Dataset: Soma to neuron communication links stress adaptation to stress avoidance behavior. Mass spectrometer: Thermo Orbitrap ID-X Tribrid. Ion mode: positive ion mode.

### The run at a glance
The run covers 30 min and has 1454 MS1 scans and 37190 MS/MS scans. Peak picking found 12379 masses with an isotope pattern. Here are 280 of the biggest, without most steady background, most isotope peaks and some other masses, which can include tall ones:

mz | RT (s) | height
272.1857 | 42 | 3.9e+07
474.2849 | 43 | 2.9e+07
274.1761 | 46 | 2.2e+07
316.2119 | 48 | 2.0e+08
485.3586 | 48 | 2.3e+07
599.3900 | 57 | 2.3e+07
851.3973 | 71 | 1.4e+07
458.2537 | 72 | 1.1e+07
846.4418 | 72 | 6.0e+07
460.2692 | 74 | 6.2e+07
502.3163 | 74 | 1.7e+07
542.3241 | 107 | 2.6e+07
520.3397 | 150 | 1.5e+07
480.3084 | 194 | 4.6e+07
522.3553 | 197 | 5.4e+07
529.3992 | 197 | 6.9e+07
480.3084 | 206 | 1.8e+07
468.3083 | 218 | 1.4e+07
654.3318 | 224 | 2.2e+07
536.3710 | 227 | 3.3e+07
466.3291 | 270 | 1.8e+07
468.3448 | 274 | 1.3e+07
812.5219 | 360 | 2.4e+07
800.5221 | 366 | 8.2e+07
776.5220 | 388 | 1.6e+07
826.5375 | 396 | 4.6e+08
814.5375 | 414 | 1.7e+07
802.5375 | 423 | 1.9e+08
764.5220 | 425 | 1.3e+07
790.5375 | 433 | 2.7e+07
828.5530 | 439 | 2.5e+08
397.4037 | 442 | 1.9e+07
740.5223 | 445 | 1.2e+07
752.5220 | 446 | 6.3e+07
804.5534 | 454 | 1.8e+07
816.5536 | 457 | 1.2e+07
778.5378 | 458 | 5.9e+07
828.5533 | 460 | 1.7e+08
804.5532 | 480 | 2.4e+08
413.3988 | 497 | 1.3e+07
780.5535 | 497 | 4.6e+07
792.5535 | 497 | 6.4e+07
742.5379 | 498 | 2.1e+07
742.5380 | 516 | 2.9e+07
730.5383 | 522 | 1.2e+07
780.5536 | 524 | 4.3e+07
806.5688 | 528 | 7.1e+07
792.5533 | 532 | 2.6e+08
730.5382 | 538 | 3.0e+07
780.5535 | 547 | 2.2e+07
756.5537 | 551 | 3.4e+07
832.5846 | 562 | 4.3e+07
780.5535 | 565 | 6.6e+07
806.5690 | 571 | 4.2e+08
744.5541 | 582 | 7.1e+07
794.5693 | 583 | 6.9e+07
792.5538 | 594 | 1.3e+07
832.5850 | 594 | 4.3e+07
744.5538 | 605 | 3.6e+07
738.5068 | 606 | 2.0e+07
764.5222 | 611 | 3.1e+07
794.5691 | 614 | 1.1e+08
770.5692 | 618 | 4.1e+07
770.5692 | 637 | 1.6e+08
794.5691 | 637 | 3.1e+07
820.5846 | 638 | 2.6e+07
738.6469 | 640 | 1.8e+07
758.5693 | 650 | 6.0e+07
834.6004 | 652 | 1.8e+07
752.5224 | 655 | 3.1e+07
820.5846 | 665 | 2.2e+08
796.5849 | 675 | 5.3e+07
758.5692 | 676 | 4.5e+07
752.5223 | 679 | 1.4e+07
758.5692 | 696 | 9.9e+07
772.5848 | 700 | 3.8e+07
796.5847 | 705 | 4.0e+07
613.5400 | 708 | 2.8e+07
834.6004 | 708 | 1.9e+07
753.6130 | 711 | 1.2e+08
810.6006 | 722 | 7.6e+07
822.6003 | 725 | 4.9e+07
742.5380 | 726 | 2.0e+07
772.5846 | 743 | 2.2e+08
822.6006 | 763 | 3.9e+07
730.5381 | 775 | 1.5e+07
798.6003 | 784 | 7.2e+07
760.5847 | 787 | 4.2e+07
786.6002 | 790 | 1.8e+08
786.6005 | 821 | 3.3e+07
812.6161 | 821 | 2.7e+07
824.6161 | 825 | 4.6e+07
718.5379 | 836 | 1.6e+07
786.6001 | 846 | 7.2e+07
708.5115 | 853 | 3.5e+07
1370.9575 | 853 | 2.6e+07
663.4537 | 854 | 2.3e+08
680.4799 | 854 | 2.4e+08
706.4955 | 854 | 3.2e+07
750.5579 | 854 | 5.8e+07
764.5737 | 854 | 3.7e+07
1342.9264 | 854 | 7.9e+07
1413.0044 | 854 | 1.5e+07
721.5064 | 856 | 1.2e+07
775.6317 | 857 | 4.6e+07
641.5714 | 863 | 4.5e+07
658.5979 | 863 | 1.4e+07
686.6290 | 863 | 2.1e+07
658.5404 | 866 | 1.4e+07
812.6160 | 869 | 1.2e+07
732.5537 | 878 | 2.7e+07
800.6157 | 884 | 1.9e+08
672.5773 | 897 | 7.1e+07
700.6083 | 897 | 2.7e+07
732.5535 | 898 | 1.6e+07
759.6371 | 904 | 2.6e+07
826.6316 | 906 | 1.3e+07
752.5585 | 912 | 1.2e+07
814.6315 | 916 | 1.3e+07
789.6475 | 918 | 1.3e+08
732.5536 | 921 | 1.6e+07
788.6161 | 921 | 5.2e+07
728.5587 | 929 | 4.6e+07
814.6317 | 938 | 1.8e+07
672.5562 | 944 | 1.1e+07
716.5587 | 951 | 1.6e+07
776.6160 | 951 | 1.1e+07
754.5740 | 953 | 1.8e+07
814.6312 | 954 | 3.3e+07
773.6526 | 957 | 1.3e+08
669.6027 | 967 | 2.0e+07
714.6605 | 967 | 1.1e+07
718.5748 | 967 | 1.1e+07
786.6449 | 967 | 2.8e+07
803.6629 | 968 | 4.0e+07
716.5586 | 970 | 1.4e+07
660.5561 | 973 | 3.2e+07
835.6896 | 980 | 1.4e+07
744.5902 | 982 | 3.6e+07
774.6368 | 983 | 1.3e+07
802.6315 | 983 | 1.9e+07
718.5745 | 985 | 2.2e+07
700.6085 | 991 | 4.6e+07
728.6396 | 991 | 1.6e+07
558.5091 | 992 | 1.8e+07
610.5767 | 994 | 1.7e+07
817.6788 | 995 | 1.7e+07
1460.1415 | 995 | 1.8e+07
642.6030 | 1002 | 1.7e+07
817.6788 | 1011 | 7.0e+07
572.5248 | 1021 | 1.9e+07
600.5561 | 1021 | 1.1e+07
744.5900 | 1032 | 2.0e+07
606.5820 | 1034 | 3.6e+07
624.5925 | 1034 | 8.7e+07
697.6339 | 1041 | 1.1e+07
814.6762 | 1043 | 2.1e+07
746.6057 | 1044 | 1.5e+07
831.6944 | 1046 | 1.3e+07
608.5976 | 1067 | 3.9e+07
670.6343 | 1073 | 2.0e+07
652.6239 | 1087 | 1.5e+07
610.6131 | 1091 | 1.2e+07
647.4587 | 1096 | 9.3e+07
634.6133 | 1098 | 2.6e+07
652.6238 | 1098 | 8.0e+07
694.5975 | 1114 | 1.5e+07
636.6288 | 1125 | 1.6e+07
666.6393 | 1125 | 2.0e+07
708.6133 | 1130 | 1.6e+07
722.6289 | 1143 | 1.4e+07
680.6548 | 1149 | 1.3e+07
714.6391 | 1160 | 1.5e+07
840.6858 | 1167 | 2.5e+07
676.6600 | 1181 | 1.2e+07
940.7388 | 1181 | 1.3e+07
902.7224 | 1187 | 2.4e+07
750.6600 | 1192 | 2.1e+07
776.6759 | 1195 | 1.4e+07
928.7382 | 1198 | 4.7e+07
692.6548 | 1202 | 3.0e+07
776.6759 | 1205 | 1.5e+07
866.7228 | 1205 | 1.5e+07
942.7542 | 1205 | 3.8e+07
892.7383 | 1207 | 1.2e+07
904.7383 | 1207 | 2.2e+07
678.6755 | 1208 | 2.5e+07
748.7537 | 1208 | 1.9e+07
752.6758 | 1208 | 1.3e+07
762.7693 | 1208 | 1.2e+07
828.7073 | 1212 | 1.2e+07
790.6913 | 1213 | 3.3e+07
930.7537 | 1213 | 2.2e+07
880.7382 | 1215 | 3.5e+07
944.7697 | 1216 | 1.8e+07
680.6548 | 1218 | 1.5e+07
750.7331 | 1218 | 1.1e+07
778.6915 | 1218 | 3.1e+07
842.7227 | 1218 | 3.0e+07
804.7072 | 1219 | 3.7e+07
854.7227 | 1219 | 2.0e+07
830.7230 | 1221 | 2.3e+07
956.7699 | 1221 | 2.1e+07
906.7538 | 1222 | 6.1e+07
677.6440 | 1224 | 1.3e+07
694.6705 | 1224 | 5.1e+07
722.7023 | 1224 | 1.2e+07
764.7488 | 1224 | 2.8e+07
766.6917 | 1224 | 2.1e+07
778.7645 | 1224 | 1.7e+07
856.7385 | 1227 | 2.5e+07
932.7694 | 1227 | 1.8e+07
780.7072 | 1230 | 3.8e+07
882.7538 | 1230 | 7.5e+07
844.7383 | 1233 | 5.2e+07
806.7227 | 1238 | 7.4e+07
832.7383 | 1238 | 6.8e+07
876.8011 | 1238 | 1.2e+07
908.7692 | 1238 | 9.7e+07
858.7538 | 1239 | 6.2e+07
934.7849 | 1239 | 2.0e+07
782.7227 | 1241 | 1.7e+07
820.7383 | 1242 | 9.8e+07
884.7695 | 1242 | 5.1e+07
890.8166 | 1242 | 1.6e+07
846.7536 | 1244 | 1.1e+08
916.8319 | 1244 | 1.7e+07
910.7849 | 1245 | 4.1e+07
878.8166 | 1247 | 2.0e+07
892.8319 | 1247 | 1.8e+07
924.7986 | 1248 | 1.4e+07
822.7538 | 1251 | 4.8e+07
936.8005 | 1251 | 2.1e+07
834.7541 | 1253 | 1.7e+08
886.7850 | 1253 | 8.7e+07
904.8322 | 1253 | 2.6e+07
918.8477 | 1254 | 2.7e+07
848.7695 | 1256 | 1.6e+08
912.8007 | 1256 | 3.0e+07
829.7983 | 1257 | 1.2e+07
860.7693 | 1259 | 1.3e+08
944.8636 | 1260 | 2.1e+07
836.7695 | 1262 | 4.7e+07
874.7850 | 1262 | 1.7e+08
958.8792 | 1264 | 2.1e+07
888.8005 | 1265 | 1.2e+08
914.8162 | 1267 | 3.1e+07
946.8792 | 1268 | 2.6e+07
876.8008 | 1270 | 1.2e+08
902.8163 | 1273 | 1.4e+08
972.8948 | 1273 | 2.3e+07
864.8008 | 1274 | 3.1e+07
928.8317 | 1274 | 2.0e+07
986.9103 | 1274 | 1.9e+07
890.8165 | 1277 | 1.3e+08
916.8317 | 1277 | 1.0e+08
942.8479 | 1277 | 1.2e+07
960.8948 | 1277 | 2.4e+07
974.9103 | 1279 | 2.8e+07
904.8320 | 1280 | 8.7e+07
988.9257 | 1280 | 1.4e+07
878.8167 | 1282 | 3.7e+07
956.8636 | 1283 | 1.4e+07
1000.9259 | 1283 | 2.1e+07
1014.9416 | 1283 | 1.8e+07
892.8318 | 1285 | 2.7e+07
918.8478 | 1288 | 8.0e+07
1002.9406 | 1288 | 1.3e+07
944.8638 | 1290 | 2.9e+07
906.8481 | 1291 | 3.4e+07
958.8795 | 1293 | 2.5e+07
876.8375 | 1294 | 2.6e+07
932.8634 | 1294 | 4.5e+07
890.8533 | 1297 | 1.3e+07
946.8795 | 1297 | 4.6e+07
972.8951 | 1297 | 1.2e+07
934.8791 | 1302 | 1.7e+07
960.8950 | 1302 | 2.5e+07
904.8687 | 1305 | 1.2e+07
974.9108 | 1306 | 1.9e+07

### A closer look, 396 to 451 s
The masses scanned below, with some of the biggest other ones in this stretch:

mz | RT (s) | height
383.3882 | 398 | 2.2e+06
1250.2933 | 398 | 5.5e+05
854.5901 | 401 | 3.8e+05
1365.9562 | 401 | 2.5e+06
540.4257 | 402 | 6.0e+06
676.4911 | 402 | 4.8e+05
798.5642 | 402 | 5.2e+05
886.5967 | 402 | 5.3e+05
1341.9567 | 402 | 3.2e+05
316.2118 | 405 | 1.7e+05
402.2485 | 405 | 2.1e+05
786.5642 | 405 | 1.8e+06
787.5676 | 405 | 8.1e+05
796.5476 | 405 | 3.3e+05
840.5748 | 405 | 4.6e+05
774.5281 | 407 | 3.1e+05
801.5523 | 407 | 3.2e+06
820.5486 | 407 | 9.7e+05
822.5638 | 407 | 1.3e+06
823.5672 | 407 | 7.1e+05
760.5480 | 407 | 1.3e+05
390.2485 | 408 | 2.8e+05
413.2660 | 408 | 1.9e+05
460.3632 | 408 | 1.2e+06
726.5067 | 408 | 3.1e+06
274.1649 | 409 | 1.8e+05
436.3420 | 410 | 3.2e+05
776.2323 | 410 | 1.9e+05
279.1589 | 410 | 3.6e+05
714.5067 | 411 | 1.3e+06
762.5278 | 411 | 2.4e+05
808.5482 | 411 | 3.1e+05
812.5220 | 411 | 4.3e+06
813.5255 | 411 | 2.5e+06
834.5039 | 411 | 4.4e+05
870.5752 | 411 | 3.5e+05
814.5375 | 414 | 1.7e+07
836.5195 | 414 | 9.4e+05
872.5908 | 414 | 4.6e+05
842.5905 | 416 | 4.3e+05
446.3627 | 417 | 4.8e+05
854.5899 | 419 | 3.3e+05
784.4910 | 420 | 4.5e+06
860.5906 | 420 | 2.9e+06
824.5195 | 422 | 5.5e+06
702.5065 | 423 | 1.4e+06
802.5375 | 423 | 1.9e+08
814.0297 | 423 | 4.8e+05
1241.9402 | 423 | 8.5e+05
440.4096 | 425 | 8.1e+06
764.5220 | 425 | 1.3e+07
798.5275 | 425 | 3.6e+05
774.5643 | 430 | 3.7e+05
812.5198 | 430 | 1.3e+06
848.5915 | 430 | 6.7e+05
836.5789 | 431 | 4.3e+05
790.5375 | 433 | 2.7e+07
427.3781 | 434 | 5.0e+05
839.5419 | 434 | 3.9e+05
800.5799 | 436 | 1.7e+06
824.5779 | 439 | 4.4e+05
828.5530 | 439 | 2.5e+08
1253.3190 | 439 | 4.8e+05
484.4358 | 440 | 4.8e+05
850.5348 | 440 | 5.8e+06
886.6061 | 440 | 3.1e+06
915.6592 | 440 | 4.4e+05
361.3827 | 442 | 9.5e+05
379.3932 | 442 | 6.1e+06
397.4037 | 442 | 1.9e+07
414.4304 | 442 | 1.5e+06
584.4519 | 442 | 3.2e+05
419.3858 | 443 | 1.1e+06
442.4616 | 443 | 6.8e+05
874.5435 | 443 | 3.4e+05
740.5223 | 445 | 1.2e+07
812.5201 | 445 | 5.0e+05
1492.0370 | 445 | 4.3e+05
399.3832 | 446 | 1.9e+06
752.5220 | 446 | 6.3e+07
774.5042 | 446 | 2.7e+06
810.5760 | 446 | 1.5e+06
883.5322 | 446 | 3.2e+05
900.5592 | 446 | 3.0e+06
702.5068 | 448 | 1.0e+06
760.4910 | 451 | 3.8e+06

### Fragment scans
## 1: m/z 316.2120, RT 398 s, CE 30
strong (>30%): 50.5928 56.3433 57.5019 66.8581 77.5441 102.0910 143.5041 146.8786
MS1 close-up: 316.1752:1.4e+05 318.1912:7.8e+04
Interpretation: Best ion formula, uncertain: C16H30NO5+. This scan alone may not settle the call. Much of the strong signal is not assigned to this ion.

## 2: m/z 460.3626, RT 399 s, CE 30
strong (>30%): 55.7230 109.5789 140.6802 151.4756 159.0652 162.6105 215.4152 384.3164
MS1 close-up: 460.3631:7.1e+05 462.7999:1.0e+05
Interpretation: Best ion formula, uncertain: C25H50NO6+. This scan alone may not settle the call. Much of the strong signal is not assigned to this ion.

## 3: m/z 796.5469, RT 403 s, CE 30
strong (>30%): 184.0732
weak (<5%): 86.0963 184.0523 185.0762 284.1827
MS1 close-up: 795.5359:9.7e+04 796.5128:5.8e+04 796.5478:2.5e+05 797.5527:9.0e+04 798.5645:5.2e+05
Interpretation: C44H79NO9P+; most likely C44H78NO9P as [M+H]+. No structure assigned. Class: Glycerophospholipids.
Fragment ions: 86.0963 = C5H12N+; 184.0732 = C5H15NO4P+

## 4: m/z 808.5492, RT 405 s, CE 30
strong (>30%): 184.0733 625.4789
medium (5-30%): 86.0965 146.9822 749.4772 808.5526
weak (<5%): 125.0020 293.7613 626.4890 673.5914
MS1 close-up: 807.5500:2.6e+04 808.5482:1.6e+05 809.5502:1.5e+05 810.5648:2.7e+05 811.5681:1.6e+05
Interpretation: Best ion formula, uncertain: C45H79NO9P+.
Fragment ions: 86.0965 = C5H12N+; 184.0733 = C5H15NO4P+; 625.4789 = C33H70O8P+; 626.4890 = C36H69NO5P+; 808.5526 = precursor

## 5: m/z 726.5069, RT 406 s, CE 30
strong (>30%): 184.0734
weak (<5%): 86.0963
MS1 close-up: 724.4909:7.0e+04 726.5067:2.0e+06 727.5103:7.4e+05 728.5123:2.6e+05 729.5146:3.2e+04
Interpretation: C40H73NO8P+; most likely C40H72NO8P as [M+H]+. No structure assigned. Class: Glycerophospholipids.
Fragment ions: 184.0734 = C5H15NO4P+

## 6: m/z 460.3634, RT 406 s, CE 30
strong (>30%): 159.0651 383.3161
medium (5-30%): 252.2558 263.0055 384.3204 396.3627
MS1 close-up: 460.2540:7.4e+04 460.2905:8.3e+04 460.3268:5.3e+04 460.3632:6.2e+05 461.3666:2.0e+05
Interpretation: Best ion formula, uncertain: C25H50NO6+.
Fragment ions: 159.0651 = C7H11O4+

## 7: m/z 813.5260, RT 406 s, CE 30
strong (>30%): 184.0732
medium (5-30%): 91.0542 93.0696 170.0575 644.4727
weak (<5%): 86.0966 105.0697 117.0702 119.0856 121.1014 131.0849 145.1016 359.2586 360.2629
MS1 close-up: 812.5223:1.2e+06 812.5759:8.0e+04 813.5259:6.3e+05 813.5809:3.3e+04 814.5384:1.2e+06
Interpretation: [M+H]+ of C47H74NO8P; a weak lead is CCC=CCC=CCC=CCC=CCC=CCCCC(=O)OCC(COP(=O)(O)OCCN(C)C)OC(=O)CCCC=CCC=CCC=CCC=CCC=CCC or something close to it. The selected precursor is its M+1 isotope peak.

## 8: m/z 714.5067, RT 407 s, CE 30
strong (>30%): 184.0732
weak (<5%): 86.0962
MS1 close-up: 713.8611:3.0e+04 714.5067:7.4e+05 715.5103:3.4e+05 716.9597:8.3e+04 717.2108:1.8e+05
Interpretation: Best ion formula, uncertain: C39H73NO8P+.
Fragment ions: 184.0732 = C5H15NO4P+

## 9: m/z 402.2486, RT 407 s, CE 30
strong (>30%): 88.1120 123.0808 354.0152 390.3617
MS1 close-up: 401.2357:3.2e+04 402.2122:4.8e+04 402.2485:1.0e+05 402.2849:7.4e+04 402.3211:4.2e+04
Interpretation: Best ion formula, uncertain: C20H36NO7+. This ion alone may not settle the call. The spectrum may be mixed.
Fragment ions: 88.1120 = C5H14N+; 123.0808 = C8H11O+

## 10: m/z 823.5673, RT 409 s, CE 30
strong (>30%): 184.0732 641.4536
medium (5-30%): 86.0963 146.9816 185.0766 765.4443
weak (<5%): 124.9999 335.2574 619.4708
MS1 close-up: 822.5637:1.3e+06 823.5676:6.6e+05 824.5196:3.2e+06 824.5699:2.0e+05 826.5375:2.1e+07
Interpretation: Probably PC 38:6;O, C46H80NO9P, as [M+H]+. The selected precursor is its M+1 isotope peak.

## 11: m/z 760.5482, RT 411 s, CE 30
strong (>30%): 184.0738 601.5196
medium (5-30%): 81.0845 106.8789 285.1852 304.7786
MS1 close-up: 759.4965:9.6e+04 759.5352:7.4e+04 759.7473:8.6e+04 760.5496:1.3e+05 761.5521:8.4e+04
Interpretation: Best ion formula, uncertain: C41H79NO9P+.
Fragment ions: 184.0738 = C5H15NO4P+; 285.1852 = C19H25O2+; 601.5196 = C39H69O4+

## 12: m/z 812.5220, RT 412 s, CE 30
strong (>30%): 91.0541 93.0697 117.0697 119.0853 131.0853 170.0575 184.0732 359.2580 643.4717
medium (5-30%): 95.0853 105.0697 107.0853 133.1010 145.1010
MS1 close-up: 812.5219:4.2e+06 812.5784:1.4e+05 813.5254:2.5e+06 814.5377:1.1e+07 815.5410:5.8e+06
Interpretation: Ion formula C47H75NO8P+; adduct and structure open.
Fragment ions: 91.0541 = C7H7+; 93.0697 = C7H9+; 95.0853 = C7H11+; 105.0697 = C8H9+; 107.0853 = C8H11+; 117.0697 = C9H9+; 119.0853 = C9H11+; 131.0853 = C10H11+; 133.1010 = C10H13+; 145.1010 = C11H13+; 170.0575 = C4H13NO4P+; 184.0732 = C5H15NO4P+; 359.2580 = C23H35O3+; 643.4717 = C43H63O4+

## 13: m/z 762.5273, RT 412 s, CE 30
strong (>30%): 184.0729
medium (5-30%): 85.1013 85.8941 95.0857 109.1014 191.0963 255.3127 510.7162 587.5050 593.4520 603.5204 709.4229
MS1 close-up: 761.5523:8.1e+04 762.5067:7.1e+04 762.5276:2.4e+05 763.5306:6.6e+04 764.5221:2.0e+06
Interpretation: C40H77NO10P+; most likely C40H76NO10P as [M+H]+. No structure assigned. Class: Glycerophospholipids.
Fragment ions: 85.1013 = C6H13+; 95.0857 = C7H11+; 109.1014 = C8H13+; 184.0729 = C5H15NO4P+; 593.4520 = C32H66O7P+

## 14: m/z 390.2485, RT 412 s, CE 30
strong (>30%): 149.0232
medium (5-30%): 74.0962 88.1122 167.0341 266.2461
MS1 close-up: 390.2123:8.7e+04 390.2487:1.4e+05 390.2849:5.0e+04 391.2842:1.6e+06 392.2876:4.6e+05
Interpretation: Low-mass fragments fit 88.1122 C5H14N+, 74.0962 C4H12N+.

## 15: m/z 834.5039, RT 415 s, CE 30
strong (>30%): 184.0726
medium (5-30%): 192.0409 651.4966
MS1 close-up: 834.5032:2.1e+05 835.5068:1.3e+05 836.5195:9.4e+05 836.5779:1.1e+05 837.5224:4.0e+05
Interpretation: Ion formula C47H74NNaO8P+; adduct and structure open. Class: Glycerophospholipids. This ion alone may not settle the call.

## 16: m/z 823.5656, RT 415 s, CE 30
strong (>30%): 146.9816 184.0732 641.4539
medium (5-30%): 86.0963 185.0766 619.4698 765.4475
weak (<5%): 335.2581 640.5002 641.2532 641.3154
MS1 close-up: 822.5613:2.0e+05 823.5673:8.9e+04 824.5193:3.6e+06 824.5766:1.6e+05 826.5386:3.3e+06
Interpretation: Tentatively the lipid PC 38:6;O (C46H80NO9P, [M+H]+). The selected precursor is its M+1 isotope peak.

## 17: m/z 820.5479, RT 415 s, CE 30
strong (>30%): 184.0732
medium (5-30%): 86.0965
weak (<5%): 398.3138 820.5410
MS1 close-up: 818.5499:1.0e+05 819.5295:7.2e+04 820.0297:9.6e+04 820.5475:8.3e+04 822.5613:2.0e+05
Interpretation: Best ion formula, uncertain: C44H80NNaO9P+. This ion alone may not settle the call. The spectrum may be mixed.
Fragment ions: 86.0965 = C5H12N+; 820.5410 = precursor

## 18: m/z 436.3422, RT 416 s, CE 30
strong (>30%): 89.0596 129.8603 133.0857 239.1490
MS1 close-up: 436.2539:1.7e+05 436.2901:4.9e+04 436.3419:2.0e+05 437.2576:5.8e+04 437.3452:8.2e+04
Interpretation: Best ion formula, uncertain: C26H46NO4+. The spectrum may be mixed.

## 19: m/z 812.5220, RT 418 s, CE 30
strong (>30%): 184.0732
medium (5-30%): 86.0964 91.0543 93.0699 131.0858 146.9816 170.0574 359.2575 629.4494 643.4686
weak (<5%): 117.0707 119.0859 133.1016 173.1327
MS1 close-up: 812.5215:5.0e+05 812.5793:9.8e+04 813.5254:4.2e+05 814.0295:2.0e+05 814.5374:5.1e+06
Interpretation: Likely CCC=CCC=CCC=CCC=CCC=CCCCC(=O)OCC(COP(=O)(O)OCCN(C)C)OC(=O)CCCC=CCC=CCC=CCC=CCC=CCC or a close isomer (C47H74NO8P, [M+H]+). Class: Glycerophospholipids.
Fragment ions: 86.0964 = C5H12N+; 91.0543 = C7H7+; 93.0699 = C7H9+; 131.0858 = C10H11+; 133.1016 = C10H13+; 170.0574 = C4H13NO4P+; 184.0732 = C5H15NO4P+; 359.2575 = C23H35O3+; 643.4686 = C36H68O7P+

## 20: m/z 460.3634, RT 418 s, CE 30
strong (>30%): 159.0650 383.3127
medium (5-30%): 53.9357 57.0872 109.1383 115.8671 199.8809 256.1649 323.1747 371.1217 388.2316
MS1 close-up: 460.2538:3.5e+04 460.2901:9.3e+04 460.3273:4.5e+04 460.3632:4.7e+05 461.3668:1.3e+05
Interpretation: Best ion formula, uncertain: C25H50NO6+.
Fragment ions: 159.0650 = C7H11O4+

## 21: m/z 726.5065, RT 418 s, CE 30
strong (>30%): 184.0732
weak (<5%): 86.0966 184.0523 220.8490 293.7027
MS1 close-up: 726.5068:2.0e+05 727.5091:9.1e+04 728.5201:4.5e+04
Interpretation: Level 3: PC 32:4 | C40H72NO8P | [M+H]+. Sum composition; the individual chains are not resolved.
Fragment ions: 184.0732 = C5H15NO4P+

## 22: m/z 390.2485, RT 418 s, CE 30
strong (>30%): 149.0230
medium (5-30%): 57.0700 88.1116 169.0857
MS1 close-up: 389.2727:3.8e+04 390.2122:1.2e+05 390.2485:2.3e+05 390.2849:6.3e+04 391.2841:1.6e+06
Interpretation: Best ion formula, uncertain: C19H36NO7+. The call may need more than this one scan.
Fragment ions: 57.0700 = C4H9+; 149.0230 = C8H5O3+; 169.0857 = C9H13O3+

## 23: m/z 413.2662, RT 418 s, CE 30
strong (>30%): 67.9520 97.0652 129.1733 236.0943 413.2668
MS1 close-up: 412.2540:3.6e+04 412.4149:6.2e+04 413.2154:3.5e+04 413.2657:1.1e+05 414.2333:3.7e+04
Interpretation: Ion formula C24H38NaO4+; adduct and structure open. This scan alone may not settle the call.

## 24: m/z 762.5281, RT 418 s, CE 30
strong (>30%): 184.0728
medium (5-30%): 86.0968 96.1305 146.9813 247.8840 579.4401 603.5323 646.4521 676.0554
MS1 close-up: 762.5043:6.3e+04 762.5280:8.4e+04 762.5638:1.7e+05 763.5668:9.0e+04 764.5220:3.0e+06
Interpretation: C40H77NO10P+; most likely C40H76NO10P as [M+H]+. No structure assigned. The spectrum may be mixed.
Fragment ions: 86.0968 = C5H12N+; 184.0728 = C5H15NO4P+; 579.4401 = C38H59O4+; 603.5323 = C39H71O4+

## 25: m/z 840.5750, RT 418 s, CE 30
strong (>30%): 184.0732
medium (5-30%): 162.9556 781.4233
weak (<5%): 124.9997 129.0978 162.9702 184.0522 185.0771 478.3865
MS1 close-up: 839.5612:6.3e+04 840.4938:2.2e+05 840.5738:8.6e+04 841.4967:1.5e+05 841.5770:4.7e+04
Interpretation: Best ion formula, uncertain: C46H83NO10P+. The spectrum may be mixed.
Fragment ions: 184.0732 = C5H15NO4P+

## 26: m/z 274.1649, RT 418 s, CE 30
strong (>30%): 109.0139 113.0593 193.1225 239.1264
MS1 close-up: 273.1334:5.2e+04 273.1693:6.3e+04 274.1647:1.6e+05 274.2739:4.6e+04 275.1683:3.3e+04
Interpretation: Best ion formula, uncertain: C13H24NO5+.
Fragment ions: 109.0139 = C2H5O5+; 113.0593 = C6H9O2+; 193.1225 = C12H17O2+; 239.1264 = C13H19O4+ (H2O + NH3 lost)

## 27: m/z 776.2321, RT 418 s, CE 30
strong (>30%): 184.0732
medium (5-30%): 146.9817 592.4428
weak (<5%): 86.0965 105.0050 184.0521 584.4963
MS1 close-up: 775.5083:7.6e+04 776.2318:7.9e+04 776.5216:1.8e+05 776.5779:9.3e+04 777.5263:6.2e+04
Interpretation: Likely siloxane background ion. This scan alone may not settle the call. The spectrum may be mixed.

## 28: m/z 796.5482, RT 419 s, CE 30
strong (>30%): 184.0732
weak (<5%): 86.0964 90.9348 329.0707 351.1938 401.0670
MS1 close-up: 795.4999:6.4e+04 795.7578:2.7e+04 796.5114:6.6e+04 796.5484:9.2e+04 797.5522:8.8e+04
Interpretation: C44H79NO9P+; most likely C44H80NO10P as [M+H-H2O]+. No structure assigned. The spectrum may be mixed.
Fragment ions: 184.0732 = C5H15NO4P+

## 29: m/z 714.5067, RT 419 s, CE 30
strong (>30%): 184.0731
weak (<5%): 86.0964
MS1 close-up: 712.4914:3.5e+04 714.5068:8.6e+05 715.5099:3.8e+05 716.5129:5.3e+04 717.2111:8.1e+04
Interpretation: C39H73NO8P+; most likely C39H72NO8P as [M+H]+. No structure assigned. Class: Glycerophospholipids.
Fragment ions: 184.0731 = C5H15NO4P+

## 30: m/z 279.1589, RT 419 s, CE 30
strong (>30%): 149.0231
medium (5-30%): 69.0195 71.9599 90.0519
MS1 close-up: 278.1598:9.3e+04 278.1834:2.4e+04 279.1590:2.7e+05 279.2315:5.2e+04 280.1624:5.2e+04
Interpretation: Best ion formula, uncertain: C16H23O4+.
Fragment ions: 149.0231 = C8H5O3+
Possible structures for C16H22O4 [M+H]+ (probability): Dibutyl phthalate, CCCCOC(=O)c1ccccc1C(=O)OCCCC, p=26%; Octyl hydrogen phthalate, CCCCCCCCOC(=O)c1ccccc1C(=O)O, p=5%; Diisobutyl phthalate, CC(C)COC(=O)c1ccccc1C(=O)OCC(C)C, p=5%; not listed, p=64%

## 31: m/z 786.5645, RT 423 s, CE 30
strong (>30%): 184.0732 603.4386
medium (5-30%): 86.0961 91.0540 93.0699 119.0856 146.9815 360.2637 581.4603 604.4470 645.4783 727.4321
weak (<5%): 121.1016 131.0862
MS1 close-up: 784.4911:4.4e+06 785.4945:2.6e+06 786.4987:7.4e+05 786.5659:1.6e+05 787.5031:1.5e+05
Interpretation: Best ion formula, uncertain: C43H81NO9P+. The spectrum may be mixed.
Fragment ions: 86.0961 = C5H12N+; 91.0540 = C7H7+; 93.0699 = C7H9+; 119.0856 = C9H11+; 121.1016 = C9H13+; 131.0862 = C10H11+; 184.0732 = C5H15NO4P+; 603.4386 = C33H64O7P+

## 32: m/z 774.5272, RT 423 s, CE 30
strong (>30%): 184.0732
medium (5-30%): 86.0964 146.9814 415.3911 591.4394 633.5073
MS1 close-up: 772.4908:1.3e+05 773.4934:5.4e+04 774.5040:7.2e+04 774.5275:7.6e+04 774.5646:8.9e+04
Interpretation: Best ion formula, uncertain: C41H77NO10P+. The spectrum may be mixed.
Fragment ions: 86.0964 = C5H12N+; 184.0732 = C5H15NO4P+; 591.4394 = C39H59O4+; 633.5073 = C39H69O6+

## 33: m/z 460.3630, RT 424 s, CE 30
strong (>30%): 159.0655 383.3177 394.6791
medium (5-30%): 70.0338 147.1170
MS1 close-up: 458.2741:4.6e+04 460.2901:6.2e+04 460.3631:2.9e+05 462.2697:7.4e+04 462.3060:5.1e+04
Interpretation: Best ion formula, uncertain: C25H50NO6+.
Fragment ions: 147.1170 = C11H15+; 159.0655 = C7H11O4+

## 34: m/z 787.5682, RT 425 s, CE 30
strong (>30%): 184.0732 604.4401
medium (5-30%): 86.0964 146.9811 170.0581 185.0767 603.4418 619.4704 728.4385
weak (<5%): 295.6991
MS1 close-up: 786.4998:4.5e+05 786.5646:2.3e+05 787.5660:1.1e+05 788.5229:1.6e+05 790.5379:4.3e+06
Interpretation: Best ion formula, uncertain: C43H81NO9P+. The spectrum may be mixed.

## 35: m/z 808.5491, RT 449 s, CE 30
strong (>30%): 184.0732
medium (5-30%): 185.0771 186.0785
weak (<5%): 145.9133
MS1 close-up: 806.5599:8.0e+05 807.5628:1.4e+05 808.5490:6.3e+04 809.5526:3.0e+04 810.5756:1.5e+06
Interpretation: C45H79NO9P+; most likely C45H78NO9P as [M+H]+. No structure assigned. Class: Glycerophospholipids.
Fragment ions: 184.0732 = C5H15NO4P+

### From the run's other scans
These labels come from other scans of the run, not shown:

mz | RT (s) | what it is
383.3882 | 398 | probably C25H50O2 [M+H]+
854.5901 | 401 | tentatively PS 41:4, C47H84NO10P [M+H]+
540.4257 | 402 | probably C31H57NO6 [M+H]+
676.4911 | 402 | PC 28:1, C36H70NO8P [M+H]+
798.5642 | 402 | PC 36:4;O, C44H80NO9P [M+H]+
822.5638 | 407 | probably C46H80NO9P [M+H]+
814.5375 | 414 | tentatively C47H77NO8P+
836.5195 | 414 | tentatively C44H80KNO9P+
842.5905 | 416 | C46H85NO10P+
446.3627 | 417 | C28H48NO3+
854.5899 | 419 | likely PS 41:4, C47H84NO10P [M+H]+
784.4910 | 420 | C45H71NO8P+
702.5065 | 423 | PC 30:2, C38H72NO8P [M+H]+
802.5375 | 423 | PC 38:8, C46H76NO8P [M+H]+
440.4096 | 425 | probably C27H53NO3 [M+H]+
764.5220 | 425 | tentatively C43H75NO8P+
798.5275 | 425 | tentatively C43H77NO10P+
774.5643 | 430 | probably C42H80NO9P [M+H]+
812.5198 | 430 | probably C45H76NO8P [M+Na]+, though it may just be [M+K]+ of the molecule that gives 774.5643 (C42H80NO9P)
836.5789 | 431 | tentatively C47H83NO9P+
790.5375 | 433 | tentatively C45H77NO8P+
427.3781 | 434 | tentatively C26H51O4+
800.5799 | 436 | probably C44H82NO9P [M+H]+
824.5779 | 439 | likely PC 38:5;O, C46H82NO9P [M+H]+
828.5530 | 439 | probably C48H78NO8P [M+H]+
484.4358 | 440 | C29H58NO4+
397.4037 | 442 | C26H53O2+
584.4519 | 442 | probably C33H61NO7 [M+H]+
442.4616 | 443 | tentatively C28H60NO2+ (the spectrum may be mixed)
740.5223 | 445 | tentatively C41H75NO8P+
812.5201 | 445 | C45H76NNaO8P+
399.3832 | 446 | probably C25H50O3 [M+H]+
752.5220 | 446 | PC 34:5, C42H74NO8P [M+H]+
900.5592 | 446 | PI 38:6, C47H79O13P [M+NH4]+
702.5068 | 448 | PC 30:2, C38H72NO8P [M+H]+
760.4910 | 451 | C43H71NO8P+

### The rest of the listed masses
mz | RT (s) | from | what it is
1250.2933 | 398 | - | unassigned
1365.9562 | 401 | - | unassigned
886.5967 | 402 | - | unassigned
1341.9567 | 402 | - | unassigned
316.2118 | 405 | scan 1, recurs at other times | tentatively C16H30NO5+ (the spectrum may be mixed) (perhaps background, or a peak's tail)
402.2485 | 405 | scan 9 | tentatively C20H36NO7+ (the spectrum may be mixed)
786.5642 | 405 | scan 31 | tentatively C43H81NO9P+ (the spectrum may be mixed)
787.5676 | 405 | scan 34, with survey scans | probably an isotope peak of 786.5642
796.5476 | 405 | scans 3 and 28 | probably C44H78NO9P [M+H]+
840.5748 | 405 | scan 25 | tentatively C46H83NO10P+ (the spectrum may be mixed)
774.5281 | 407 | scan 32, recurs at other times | tentatively C41H77NO10P+ (the spectrum may be mixed) (perhaps background, or a peak's tail)
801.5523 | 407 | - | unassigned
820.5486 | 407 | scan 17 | tentatively C44H80NNaO9P+ (the spectrum may be mixed)
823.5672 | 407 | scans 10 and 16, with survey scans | probably an isotope peak of 822.5638
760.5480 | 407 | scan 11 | tentatively C41H79NO9P+
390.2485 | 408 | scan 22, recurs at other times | tentatively C19H36NO7+ (perhaps background, or a peak's tail)
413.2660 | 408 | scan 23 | probably C24H38NaO4+
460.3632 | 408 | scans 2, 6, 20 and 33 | tentatively C25H50NO6+ (the spectrum may be mixed)
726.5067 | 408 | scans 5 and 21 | PC 32:4, C40H72NO8P [M+H]+
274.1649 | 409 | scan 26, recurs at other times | tentatively C13H24NO5+ (perhaps background, or a peak's tail)
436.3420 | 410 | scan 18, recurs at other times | tentatively C26H46NO4+ (the spectrum may be mixed) (perhaps background, or a peak's tail)
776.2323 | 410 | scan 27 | probably a siloxane background ion
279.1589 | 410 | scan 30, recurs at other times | tentatively C16H23O4+ (perhaps background, or a peak's tail)
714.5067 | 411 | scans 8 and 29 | probably C39H72NO8P [M+H]+
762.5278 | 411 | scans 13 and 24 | probably C40H76NO10P [M+H]+
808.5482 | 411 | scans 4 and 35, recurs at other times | probably C45H78NO9P [M+H]+ (perhaps background, or a peak's tail)
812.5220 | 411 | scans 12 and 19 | likely CCC=CCC=CCC=CCC=CCC=CCCCC(=O)OCC(COP(=O)(O)OCCN(C)C)OC(=O)CCCC=CCC=CCC=CCC=CCC=CCC or an isomer, C47H74NO8P [M+H]+
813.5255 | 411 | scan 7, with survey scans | probably an isotope peak of 812.5220
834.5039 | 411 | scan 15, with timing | probably [M+Na]+ of the molecule that gives 812.5220 (C47H74NO8P)
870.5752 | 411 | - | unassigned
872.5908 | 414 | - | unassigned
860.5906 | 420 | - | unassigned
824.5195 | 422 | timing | probably [M+Na]+ of the molecule that gives 802.5375 (PC 38:8)
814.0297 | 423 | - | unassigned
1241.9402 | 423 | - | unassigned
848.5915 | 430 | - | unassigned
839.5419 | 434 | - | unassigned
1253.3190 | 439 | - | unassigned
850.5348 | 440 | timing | probably [M+Na]+ of the molecule that gives 828.5530 (C48H78NO8P)
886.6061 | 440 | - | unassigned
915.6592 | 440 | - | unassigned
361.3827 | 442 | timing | probably [M+H-2H2O]+ of the molecule that gives 397.4037 (C26H52O2)
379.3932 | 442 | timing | probably [M+H-H2O]+ of the molecule that gives 397.4037 (C26H52O2)
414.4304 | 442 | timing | probably [M+NH4]+ of the molecule that gives 397.4037 (C26H52O2)
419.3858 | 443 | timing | probably [M+Na]+ of the molecule that gives 397.4037 (C26H52O2)
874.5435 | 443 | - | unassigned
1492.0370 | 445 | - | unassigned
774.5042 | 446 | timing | probably [M+Na]+ of the molecule that gives 752.5220 (PC 34:5)
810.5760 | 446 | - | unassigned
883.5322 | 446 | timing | probably [M+H]+ of the molecule that gives 900.5592 (PI 38:6)

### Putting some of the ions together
- At 411 s, 2 masses probably come from one molecule, likely CCC=CCC=CCC=CCC=CCC=CCCCC(=O)OCC(COP(=O)(O)OCCN(C)C)OC(=O)CCCC=CCC=CCC=CCC=CCC=CCC or an isomer (C47H74NO8P): 812.5220 [M+H]+ and 834.5039 [M+Na]+.
- At 423 s, 2 masses probably come from one molecule, PC 38:8 (C46H76NO8P): 802.5375 [M+H]+ and 824.5195 [M+Na]+.
- At 439 s, 2 masses probably come from one molecule, C48H78NO8P: 828.5530 [M+H]+ and 850.5348 [M+Na]+.
- At 442 s, 5 masses probably come from one molecule, C26H52O2: 397.4037 [M+H]+, 419.3858 [M+Na]+, 414.4304 [M+NH4]+, 379.3932 [M+H-H2O]+ and 361.3827 [M+H-2H2O]+.
- At 446 s, 2 masses probably come from one molecule, PC 34:5 (C42H74NO8P): 752.5220 [M+H]+ and 774.5042 [M+Na]+.
- At 446 s, 2 masses probably come from one molecule, PI 38:6 (C47H79O13P): 900.5592 [M+NH4]+ and 883.5322 [M+H]+.